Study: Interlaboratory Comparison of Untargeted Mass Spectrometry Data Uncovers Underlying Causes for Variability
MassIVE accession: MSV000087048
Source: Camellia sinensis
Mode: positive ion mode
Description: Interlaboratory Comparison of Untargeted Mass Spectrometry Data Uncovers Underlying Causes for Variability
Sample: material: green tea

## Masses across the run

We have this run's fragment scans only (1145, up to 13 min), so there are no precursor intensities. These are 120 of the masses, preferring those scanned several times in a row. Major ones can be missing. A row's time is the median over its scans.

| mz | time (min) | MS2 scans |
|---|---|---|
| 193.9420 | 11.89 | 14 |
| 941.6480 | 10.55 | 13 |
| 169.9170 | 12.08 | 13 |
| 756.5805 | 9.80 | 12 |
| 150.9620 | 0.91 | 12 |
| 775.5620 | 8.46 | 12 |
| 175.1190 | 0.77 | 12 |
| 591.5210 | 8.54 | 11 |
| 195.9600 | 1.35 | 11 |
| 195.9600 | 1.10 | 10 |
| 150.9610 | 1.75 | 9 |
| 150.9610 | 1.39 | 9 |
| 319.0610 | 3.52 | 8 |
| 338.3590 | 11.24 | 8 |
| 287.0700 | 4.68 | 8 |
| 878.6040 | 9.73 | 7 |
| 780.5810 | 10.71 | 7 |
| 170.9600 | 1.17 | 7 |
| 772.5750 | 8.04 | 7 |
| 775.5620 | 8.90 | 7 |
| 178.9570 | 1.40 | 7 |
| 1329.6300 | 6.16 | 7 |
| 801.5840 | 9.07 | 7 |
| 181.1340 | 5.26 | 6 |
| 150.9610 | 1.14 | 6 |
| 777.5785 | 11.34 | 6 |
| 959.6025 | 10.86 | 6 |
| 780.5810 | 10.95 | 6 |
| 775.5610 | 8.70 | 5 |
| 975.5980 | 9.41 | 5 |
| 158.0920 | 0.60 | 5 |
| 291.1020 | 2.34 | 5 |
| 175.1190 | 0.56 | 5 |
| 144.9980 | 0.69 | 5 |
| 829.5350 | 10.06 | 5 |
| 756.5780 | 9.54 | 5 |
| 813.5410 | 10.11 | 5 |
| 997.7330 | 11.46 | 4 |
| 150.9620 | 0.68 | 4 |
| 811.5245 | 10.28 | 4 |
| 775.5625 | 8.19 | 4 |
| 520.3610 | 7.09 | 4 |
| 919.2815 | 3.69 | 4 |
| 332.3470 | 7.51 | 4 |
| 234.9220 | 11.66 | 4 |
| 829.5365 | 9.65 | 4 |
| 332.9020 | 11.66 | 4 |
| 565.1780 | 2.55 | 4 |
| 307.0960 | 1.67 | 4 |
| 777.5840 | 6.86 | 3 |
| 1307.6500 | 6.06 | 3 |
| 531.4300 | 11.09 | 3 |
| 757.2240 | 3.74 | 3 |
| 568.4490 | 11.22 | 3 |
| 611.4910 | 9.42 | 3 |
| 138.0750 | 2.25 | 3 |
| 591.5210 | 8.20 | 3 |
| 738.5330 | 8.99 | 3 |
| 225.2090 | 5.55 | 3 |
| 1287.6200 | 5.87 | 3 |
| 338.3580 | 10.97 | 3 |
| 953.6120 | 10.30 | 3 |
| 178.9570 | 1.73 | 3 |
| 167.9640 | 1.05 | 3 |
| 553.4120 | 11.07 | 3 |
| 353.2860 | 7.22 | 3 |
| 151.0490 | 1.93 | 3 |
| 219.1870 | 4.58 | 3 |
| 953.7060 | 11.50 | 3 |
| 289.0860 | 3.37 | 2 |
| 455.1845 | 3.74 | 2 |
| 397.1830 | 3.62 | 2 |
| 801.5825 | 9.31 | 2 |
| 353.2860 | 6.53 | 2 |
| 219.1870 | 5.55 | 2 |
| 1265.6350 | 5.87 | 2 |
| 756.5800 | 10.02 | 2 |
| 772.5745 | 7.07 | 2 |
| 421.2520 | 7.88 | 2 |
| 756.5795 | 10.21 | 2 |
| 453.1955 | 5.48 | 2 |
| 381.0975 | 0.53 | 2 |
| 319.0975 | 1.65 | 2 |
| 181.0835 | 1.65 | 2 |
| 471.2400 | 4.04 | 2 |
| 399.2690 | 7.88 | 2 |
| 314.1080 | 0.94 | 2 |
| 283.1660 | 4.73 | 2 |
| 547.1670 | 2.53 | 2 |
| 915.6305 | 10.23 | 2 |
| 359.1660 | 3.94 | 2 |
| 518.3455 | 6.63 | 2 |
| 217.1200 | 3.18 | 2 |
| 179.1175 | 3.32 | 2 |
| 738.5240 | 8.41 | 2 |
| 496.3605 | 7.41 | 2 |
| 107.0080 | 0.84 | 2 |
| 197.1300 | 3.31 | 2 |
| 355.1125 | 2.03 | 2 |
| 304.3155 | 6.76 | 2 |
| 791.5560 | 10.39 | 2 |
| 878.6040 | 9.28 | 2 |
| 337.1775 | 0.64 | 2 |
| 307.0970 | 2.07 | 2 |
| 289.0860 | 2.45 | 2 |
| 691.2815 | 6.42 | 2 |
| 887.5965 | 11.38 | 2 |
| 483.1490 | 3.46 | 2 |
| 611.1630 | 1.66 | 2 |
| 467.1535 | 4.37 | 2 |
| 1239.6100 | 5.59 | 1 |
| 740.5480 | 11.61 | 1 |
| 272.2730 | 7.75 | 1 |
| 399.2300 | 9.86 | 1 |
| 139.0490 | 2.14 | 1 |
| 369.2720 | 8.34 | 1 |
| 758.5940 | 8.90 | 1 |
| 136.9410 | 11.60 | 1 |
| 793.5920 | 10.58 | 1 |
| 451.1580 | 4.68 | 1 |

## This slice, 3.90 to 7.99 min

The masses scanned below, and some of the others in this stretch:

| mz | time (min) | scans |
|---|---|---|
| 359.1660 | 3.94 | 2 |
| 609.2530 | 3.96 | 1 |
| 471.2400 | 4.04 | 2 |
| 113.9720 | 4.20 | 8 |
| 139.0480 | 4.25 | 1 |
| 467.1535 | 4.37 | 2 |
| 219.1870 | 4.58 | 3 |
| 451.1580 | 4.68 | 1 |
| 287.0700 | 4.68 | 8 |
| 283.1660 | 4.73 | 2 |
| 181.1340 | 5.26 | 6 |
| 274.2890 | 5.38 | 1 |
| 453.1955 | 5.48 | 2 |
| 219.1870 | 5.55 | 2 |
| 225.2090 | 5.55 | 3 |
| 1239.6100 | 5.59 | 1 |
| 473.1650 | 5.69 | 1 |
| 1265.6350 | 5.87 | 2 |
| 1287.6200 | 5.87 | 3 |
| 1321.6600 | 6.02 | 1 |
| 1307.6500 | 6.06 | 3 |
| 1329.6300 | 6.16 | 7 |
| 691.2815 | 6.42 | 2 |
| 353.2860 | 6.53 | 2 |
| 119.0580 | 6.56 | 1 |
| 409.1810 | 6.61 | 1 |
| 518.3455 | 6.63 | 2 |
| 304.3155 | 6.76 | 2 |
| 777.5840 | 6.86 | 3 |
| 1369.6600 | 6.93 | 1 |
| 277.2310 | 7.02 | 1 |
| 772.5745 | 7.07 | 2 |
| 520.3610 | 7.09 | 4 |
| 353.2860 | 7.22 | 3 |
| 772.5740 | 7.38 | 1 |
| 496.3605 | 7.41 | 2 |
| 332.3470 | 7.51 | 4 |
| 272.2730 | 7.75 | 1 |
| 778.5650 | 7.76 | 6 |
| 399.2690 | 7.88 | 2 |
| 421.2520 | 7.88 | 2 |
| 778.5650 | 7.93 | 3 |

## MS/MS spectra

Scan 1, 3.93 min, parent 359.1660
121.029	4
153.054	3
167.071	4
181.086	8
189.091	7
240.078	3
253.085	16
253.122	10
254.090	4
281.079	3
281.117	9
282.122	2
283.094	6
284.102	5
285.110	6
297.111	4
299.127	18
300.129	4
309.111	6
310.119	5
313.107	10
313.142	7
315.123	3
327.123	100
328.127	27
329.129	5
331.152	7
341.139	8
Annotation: Reads as metal adduct ion.

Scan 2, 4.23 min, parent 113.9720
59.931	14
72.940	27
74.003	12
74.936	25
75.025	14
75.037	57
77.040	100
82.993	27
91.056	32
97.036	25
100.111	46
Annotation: Reads as inorganic or metal-containing ion. This scan alone may not settle the call.

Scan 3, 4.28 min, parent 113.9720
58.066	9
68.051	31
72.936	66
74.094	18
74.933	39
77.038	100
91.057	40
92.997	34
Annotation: Reads as inorganic or metal-containing ion. This scan alone may not settle the call.

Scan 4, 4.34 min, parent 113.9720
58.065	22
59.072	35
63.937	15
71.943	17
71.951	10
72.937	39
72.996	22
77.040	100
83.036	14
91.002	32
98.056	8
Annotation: Reads as inorganic or metal-containing ion. This scan alone may not settle the call.

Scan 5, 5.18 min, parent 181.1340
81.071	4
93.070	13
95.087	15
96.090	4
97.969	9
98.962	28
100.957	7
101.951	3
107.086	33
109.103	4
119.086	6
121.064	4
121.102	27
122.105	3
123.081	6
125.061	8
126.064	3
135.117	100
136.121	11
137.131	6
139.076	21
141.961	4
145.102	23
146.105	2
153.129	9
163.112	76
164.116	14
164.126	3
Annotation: Tentative composition C10H17N2O+. This ion alone may not settle the call.

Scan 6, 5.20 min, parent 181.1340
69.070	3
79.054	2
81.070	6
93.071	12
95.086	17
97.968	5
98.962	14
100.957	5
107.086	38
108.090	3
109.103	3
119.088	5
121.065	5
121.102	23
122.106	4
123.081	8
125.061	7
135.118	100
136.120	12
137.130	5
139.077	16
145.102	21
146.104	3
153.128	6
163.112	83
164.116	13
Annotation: Tentative composition C10H17N2O+. This ion alone may not settle the call.

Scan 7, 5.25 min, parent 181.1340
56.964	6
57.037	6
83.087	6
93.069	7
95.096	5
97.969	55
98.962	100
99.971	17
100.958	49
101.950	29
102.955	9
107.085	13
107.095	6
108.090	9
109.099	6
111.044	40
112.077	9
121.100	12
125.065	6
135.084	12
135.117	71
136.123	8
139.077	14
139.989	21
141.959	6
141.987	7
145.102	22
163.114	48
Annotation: Tentative composition C10H17N2O+. This ion alone may not settle the call.

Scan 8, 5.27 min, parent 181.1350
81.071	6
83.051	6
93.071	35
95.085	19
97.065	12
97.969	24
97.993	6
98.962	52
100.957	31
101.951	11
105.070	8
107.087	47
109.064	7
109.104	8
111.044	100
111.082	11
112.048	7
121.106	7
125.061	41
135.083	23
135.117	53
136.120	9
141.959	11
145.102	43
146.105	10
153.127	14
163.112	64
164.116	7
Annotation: Tentative composition C10H17N2O+. This ion alone may not settle the call. Some main peaks are unassigned, so the spectrum may be mixed.

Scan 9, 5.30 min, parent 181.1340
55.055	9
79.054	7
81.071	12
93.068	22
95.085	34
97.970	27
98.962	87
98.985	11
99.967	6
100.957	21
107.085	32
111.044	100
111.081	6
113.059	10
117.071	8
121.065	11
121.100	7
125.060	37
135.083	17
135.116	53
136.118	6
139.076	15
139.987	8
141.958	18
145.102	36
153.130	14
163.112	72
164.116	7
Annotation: Tentative composition C10H17N2O+. This ion alone may not settle the call. Some main peaks are unassigned, so the spectrum may be mixed.

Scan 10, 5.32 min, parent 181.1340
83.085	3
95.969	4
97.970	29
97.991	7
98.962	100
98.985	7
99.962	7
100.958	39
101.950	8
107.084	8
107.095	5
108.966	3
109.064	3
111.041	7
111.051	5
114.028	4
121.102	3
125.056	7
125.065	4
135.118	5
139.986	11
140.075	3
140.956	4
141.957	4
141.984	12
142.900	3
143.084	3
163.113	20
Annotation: Tentative composition C10H17N2O+. This ion alone may not settle the call. Some main peaks are unassigned, so the spectrum may be mixed.

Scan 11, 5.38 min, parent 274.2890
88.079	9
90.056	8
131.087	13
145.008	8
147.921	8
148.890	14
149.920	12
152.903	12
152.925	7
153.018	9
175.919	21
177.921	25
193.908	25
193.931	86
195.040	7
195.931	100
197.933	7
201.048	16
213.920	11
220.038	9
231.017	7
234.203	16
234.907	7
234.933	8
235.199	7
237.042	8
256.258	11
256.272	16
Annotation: Reads as inorganic or metal-containing ion.

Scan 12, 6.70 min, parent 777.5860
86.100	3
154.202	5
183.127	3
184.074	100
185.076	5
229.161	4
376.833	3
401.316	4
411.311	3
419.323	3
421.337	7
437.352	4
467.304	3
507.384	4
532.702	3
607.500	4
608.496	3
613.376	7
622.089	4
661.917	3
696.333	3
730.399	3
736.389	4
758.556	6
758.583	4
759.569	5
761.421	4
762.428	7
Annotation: Tentative composition C45H82N2O6P+.
Annotated peaks:
  184.074 C5H15NO4P+

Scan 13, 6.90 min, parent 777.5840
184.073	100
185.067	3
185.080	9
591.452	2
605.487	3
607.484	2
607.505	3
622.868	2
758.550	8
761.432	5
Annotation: A weak lead: SM 40:6;O2, C45H81N2O6P, [M+H]+.
Annotated peaks:
  184.073 C5H15NO4P+

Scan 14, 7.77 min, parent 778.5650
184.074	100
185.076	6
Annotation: C41H81NO10P+; most likely C41H80NO10P as [M+H]+. No structure assigned. Class: Glycerophospholipids. This scan alone may not settle the call.

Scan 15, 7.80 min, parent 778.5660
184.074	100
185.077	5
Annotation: C41H81NO10P+; most likely C41H80NO10P as [M+H]+. No structure assigned. This scan alone may not settle the call.
Annotated peaks:
  184.074 C5H15NO4P+

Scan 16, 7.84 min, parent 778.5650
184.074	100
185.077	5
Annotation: C41H81NO10P+; most likely C41H80NO10P as [M+H]+. No structure assigned. This scan alone may not settle the call.

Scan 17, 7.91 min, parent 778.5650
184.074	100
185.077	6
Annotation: C41H81NO10P+; most likely C41H80NO10P as [M+H]+. No structure assigned. This scan alone may not settle the call.
Annotated peaks:
  184.074 C5H15NO4P+

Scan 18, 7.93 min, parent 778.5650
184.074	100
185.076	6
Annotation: C41H81NO10P+; most likely C41H80NO10P as [M+H]+. No structure assigned. This scan alone may not settle the call.
Annotated peaks:
  184.074 C5H15NO4P+

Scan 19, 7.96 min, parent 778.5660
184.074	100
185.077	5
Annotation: C41H81NO10P+; most likely C41H80NO10P as [M+H]+. No structure assigned.
Annotated peaks:
  184.074 C5H15NO4P+

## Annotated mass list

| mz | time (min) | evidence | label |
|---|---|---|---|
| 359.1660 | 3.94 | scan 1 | probably a metal adduct ion |
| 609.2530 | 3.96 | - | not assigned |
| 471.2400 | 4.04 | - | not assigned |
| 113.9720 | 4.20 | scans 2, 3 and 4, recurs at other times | probably an inorganic or metal-containing ion (perhaps background, or a peak's tail) |
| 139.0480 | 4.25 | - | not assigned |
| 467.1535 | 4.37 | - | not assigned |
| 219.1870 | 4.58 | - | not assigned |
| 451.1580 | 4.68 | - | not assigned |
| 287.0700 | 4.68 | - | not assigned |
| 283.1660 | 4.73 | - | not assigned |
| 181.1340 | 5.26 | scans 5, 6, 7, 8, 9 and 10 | tentatively C10H17N2O+ |
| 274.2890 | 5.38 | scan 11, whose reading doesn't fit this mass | not assigned |
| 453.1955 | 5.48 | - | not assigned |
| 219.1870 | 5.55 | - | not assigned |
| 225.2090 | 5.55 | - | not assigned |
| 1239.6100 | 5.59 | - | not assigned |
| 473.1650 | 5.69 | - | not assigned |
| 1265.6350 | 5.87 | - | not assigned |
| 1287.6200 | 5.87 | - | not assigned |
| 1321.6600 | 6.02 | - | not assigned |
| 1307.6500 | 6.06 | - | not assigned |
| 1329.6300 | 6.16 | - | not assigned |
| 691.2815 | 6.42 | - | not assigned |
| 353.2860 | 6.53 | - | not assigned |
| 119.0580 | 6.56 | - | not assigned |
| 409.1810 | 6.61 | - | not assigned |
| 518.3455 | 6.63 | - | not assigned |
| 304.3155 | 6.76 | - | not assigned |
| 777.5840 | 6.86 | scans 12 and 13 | tentatively SM 40:6;O2, C45H81N2O6P [M+H]+ |
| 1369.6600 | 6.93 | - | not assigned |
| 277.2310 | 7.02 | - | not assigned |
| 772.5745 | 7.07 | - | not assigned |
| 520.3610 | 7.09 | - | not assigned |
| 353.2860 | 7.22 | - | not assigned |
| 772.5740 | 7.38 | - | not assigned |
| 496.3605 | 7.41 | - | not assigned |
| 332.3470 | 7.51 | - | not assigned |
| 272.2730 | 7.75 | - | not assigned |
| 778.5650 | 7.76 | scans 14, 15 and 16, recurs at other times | probably C41H80NO10P [M+H]+ (perhaps background, or a peak's tail) |
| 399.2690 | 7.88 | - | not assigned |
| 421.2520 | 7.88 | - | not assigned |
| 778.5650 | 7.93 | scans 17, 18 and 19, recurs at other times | probably C41H80NO10P [M+H]+ (perhaps background, or a peak's tail) |